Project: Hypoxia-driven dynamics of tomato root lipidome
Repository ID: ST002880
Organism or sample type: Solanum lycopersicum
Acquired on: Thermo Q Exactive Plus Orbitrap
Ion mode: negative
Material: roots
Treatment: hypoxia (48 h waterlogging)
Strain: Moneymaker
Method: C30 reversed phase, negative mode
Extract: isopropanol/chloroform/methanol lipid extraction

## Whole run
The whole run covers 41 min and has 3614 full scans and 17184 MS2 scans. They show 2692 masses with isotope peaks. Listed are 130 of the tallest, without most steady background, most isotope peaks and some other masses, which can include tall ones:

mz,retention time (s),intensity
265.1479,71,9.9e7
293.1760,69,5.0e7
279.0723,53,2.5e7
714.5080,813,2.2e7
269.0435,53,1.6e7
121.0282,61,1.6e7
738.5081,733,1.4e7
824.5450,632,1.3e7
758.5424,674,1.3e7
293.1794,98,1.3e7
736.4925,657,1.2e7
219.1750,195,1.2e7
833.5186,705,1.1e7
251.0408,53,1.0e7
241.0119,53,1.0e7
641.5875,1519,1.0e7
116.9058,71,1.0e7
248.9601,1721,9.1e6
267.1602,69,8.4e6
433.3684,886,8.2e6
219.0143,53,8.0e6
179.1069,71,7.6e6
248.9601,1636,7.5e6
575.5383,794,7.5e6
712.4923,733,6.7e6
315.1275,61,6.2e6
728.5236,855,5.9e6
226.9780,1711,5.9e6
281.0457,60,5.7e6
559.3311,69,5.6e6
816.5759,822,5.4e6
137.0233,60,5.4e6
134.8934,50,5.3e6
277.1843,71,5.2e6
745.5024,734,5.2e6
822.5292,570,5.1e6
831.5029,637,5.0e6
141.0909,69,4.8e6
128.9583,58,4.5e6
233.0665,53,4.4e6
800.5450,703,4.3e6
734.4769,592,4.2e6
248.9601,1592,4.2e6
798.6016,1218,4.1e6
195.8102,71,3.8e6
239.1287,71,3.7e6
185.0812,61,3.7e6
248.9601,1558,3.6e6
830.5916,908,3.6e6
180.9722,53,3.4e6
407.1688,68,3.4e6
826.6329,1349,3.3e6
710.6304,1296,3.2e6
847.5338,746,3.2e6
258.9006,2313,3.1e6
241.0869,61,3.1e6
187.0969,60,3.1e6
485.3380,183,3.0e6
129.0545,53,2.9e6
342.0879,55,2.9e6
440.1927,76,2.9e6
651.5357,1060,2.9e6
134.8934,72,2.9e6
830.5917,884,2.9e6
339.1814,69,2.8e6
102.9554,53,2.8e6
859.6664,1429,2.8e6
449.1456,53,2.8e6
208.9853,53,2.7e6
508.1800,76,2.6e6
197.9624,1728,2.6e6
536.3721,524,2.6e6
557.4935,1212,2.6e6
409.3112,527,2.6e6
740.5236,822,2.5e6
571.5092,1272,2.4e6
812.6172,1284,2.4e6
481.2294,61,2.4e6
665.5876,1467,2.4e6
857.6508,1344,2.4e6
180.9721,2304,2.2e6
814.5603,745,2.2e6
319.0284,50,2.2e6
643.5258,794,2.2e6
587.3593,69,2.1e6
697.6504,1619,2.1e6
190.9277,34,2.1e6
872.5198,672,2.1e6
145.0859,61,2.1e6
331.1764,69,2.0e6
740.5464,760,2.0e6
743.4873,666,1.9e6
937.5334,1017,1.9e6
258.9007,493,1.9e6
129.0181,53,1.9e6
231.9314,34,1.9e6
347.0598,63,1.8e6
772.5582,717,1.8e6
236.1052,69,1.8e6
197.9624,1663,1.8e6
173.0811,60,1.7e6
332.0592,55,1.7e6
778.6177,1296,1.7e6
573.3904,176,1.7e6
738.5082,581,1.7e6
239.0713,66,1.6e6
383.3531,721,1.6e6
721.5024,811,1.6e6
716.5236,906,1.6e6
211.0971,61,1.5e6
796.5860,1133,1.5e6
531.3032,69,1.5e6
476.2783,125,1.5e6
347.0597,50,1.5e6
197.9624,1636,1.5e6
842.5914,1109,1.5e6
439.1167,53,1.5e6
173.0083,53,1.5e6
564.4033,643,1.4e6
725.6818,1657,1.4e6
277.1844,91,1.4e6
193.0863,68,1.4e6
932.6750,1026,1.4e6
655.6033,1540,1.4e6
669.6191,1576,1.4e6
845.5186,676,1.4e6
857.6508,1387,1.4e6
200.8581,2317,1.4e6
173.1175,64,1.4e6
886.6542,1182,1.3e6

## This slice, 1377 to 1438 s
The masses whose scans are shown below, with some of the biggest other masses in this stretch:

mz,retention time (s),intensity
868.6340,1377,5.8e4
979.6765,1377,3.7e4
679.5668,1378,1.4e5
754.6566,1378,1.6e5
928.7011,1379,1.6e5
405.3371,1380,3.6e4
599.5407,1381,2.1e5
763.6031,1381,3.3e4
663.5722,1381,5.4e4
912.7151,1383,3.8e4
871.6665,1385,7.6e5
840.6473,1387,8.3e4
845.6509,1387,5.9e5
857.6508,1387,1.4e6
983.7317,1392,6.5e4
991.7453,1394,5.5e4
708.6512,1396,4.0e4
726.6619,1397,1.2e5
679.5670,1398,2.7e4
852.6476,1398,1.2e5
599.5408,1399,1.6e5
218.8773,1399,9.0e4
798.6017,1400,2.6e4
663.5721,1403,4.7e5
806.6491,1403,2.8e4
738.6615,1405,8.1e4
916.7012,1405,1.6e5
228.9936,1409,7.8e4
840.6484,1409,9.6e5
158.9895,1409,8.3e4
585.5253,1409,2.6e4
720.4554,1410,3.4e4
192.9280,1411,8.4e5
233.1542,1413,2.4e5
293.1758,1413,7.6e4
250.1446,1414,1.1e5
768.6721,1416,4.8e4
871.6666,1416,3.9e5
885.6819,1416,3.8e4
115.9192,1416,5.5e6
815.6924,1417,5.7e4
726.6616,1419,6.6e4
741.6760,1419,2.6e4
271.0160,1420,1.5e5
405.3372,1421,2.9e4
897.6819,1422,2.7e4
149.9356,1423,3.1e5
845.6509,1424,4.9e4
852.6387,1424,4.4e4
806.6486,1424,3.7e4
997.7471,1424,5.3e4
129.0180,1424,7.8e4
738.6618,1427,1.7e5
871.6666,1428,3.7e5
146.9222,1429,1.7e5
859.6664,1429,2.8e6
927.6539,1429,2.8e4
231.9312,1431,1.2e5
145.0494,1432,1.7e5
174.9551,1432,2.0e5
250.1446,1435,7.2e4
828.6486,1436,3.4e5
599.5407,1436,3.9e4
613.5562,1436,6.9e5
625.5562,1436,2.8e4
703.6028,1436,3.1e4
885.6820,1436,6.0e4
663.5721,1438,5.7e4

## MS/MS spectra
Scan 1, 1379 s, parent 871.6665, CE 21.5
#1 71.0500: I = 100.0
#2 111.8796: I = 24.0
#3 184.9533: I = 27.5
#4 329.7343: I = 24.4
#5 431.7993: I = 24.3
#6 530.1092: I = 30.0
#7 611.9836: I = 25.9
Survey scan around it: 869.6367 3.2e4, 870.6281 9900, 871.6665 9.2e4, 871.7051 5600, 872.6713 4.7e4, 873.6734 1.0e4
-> Tentative composition C53H91O9-. This scan alone may not settle the call.

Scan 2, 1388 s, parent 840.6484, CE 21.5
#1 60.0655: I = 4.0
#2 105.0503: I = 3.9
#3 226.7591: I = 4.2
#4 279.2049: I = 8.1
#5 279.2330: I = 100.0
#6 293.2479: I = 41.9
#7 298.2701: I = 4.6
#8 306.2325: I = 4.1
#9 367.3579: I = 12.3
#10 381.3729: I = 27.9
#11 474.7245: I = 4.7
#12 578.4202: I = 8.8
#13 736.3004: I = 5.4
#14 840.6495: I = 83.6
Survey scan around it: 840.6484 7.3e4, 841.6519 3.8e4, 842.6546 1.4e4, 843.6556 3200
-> C48H91NO8P-; most likely C48H92NO8P as [M-H]-. No structure assigned. Likely class: Glycerophospholipids.
Annotated peaks: m/z 279.2330 C18H31O2-; m/z 293.2479 C19H33O2-; m/z 367.3579 C24H47O2-; m/z 381.3729 C25H49O2-; m/z 578.4202 C30H61NO7P-; m/z 840.6495 precursor

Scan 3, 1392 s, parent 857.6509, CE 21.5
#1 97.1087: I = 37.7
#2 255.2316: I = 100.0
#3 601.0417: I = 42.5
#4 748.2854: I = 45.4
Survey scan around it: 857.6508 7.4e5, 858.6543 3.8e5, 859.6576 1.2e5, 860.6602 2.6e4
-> Tentative composition C52H89O9-. Much of the strong signal is not assigned to this ion.

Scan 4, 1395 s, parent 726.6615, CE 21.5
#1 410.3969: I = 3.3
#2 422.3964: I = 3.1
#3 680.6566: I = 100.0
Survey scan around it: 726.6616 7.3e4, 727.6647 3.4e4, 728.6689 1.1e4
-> Ion formula C44H88NO6-; adduct and structure open. Likely class: Sphingolipids. This scan alone may not settle the call.
Annotated peaks: m/z 680.6566 C43H86NO4- (loss of CH2O2)

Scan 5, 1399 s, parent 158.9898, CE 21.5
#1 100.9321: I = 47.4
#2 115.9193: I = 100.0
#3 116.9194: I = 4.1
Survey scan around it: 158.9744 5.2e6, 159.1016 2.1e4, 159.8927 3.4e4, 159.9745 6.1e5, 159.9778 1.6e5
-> Likely inorganic or metal-containing ion. The spectrum may be mixed.

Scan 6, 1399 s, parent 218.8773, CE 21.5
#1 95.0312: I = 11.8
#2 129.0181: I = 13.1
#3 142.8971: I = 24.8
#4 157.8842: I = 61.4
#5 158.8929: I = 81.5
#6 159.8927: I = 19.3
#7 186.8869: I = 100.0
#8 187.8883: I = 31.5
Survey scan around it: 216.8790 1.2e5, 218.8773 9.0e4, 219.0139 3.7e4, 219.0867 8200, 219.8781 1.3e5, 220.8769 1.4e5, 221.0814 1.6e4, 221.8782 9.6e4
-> Likely inorganic or metal-containing ion.

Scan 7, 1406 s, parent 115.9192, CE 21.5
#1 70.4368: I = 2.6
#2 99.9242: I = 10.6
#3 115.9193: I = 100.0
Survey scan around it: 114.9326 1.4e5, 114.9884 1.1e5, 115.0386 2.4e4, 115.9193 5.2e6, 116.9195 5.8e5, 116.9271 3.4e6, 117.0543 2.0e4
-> Likely inorganic or metal-containing ion. This scan alone may not settle the call.

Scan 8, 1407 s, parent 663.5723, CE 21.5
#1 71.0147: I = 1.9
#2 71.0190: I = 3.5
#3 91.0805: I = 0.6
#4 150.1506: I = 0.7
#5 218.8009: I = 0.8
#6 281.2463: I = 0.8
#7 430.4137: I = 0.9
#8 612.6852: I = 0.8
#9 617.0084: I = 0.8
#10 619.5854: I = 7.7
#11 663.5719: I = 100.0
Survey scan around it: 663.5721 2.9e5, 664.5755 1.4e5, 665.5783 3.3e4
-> Tentative composition C45H75O3-. This scan alone may not settle the call.

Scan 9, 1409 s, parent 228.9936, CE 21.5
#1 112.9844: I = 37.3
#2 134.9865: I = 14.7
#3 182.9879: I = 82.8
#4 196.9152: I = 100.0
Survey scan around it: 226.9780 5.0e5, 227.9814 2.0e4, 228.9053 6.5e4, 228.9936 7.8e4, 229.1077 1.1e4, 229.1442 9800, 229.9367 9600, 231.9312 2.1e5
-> Tentative composition C4H3F6O4-. This ion alone may not settle the call. The spectrum may be mixed.

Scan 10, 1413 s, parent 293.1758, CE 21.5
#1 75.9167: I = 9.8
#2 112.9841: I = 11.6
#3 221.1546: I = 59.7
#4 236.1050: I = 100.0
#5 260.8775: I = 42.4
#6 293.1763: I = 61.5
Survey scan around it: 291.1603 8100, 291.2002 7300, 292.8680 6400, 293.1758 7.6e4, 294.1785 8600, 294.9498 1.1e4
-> Tentative composition C17H25O4-.
Annotated peaks: m/z 221.1546 C14H21O2- (loss of C3H4O2); m/z 236.1050 C13H16O4-•; m/z 293.1763 precursor

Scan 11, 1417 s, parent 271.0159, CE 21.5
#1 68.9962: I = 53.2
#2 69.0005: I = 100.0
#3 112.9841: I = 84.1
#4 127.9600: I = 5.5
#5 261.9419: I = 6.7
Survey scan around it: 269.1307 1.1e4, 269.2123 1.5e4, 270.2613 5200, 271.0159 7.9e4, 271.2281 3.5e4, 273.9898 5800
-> Likely inorganic or metal-containing ion. This scan alone may not settle the call.

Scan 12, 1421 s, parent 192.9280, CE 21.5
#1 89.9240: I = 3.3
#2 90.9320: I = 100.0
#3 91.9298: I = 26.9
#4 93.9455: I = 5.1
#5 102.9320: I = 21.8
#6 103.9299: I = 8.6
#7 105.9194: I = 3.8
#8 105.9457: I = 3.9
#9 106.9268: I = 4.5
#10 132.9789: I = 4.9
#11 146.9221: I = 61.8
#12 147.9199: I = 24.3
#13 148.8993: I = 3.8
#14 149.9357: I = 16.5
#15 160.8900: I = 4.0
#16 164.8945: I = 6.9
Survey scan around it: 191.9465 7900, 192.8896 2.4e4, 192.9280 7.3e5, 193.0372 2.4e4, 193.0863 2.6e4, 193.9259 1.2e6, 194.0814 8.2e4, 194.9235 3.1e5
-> Likely inorganic or metal-containing ion.

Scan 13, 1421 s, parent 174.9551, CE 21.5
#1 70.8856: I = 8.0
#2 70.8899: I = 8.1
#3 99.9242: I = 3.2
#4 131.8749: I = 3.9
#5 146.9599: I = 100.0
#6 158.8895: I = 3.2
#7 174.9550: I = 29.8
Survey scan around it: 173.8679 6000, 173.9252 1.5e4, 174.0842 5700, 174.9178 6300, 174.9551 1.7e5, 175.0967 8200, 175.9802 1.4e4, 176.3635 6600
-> Likely inorganic or metal-containing ion. This scan alone may not settle the call.

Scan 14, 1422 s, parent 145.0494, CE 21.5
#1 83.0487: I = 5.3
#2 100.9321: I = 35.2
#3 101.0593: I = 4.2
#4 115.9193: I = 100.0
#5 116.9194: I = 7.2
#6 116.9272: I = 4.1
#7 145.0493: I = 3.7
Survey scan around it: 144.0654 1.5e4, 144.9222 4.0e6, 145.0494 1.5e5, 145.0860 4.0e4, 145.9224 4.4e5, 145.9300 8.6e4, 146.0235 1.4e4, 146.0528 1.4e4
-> Likely inorganic or metal-containing ion. The spectrum may be mixed.

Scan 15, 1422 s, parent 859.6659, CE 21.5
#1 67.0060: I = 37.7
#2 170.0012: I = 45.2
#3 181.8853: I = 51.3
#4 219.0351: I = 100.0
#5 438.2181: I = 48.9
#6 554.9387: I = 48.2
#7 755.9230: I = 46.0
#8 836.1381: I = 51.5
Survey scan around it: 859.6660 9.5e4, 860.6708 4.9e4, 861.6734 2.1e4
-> Tentative composition C52H91O9-. This scan alone may not settle the call. Much of the strong signal is not assigned to this ion.

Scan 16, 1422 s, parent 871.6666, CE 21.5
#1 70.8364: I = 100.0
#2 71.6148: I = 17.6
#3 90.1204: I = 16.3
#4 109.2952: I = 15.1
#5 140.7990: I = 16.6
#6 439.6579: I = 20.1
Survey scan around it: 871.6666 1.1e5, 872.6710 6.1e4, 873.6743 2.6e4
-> Tentative composition C53H91O9-. This scan alone may not settle the call. Much of the strong signal is not assigned to this ion.

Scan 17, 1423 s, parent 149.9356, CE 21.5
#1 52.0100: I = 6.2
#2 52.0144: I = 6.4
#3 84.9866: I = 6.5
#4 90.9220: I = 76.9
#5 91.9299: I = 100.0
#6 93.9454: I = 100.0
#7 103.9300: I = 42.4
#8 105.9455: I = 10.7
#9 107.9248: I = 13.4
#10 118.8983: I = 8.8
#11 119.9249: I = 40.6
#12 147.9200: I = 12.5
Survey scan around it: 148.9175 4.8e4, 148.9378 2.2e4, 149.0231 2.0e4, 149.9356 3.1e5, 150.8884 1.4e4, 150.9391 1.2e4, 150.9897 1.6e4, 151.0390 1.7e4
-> Likely inorganic or metal-containing ion.

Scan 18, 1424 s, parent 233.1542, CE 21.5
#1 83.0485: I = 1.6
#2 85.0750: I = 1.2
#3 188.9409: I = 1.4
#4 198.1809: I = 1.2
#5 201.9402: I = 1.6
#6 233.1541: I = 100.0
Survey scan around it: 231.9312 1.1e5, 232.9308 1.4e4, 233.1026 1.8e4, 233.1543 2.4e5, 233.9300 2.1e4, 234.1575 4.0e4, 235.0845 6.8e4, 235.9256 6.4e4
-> Likely inorganic or metal-containing ion. This scan alone may not settle the call.

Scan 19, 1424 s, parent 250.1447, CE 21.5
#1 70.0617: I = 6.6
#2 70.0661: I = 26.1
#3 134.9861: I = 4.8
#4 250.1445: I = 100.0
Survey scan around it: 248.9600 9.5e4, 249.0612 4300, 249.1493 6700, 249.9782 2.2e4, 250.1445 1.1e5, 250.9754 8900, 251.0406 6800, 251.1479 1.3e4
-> Likely inorganic or metal-containing ion. This scan alone may not settle the call.

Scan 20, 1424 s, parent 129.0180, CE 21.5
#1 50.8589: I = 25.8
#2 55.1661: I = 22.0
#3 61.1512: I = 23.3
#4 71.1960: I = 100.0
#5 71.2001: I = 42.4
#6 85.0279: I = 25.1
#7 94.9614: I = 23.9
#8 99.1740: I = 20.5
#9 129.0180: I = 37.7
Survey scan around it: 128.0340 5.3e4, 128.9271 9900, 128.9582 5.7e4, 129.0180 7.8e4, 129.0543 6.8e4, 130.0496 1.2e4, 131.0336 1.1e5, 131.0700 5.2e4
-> Likely inorganic or metal-containing ion. This scan alone may not settle the call. The spectrum may be mixed.

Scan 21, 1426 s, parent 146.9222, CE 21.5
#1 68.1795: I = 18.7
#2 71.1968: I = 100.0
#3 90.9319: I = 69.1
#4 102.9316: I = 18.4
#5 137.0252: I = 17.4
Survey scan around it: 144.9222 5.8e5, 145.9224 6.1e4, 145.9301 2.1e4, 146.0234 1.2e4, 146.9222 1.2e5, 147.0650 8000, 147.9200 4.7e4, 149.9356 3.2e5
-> Likely inorganic or metal-containing ion. This scan alone may not settle the call.

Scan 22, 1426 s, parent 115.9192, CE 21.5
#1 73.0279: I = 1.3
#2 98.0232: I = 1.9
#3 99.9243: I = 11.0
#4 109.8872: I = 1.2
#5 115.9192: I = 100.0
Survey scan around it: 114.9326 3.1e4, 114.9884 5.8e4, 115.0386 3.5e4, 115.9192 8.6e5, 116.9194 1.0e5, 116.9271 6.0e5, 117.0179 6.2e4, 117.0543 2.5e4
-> Likely inorganic or metal-containing ion.

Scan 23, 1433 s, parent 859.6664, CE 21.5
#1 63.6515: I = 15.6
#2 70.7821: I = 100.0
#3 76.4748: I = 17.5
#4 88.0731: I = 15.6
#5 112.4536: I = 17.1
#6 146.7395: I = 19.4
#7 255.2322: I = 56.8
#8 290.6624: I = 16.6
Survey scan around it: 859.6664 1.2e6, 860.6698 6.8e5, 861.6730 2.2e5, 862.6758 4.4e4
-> Tentative composition C52H91O9-. This scan alone may not settle the call. Much of the strong signal is not assigned to this ion.

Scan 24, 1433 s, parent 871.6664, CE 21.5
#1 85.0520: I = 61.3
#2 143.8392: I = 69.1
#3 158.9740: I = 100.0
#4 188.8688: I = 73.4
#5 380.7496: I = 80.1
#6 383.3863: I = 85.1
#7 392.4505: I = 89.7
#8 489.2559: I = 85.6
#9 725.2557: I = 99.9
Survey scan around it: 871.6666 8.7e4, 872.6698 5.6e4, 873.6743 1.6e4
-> Tentative composition C53H91O9-. This scan alone may not settle the call. Much of the strong signal is not assigned to this ion.

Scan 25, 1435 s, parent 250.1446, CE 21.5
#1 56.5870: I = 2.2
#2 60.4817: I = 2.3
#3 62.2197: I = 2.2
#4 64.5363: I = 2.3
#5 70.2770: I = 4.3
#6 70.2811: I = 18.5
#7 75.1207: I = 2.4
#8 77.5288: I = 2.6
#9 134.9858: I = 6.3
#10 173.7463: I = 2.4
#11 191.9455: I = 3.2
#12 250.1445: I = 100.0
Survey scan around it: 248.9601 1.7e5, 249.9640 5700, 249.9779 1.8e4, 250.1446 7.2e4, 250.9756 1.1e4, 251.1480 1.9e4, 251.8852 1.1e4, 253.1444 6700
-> Likely inorganic or metal-containing ion. This scan alone may not settle the call.

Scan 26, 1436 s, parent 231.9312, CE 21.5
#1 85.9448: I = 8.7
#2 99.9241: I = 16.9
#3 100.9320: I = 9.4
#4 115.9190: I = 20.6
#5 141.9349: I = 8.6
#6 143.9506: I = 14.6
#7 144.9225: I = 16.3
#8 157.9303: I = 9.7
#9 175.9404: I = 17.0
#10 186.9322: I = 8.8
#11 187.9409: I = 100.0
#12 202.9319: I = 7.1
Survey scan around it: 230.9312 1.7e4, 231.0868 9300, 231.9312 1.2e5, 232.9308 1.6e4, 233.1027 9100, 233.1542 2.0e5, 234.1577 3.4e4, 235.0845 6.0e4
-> Likely inorganic or metal-containing ion.

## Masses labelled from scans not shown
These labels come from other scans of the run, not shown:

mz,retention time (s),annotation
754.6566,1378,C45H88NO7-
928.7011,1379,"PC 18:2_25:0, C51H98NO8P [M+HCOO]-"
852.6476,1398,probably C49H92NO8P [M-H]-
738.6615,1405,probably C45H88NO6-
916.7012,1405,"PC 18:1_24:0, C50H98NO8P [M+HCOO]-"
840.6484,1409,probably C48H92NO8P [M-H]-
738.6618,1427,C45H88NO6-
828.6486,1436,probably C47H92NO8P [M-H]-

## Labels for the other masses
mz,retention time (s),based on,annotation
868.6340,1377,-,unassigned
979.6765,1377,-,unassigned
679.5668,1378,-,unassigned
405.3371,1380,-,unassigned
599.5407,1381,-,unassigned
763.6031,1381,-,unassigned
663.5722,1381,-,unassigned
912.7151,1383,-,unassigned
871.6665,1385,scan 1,tentatively C53H91O9-
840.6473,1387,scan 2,probably C48H92NO8P [M-H]-
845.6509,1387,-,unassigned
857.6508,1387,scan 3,tentatively C52H89O9- (the spectrum may be mixed)
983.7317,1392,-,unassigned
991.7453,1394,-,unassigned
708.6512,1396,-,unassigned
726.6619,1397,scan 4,probably C44H88NO6-
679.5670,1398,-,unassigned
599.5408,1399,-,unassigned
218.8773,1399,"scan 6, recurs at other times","probably an inorganic or metal-containing ion (perhaps background, or a peak's tail)"
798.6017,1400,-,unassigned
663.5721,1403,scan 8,tentatively C45H75O3-
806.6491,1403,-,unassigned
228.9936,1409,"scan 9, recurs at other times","tentatively C4H3F6O4- (the spectrum may be mixed) (perhaps background, or a peak's tail)"
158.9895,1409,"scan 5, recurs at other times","probably an inorganic or metal-containing ion (perhaps background, or a peak's tail)"
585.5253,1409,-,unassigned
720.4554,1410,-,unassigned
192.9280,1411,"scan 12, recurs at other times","probably an inorganic or metal-containing ion (perhaps background, or a peak's tail)"
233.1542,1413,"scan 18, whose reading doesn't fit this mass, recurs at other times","unassigned (perhaps background, or a peak's tail)"
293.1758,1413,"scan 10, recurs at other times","tentatively C17H25O4- (perhaps background, or a peak's tail)"
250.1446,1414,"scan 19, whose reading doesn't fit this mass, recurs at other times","unassigned (perhaps background, or a peak's tail)"
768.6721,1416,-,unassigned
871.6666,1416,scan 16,tentatively C53H91O9- (the spectrum may be mixed)
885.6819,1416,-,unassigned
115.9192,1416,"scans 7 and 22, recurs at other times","probably an inorganic or metal-containing ion (perhaps background, or a peak's tail)"
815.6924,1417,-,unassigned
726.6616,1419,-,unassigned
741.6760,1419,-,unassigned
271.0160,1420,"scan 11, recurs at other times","probably an inorganic or metal-containing ion (perhaps background, or a peak's tail)"
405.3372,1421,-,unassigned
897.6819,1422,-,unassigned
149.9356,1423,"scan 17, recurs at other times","probably an inorganic or metal-containing ion (perhaps background, or a peak's tail)"
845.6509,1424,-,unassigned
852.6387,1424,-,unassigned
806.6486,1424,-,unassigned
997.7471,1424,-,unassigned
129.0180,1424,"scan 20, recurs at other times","probably an inorganic or metal-containing ion (perhaps background, or a peak's tail)"
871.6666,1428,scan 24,tentatively C53H91O9- (the spectrum may be mixed)
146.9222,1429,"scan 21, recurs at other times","probably an inorganic or metal-containing ion (perhaps background, or a peak's tail)"
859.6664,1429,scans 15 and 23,tentatively C52H91O9- (the spectrum may be mixed)
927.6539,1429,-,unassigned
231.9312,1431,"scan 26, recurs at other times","probably an inorganic or metal-containing ion (perhaps background, or a peak's tail)"
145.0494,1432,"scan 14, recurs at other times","probably an inorganic or metal-containing ion (perhaps background, or a peak's tail)"
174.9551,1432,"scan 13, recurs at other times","probably an inorganic or metal-containing ion (perhaps background, or a peak's tail)"
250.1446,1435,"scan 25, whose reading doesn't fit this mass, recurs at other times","unassigned (perhaps background, or a peak's tail)"
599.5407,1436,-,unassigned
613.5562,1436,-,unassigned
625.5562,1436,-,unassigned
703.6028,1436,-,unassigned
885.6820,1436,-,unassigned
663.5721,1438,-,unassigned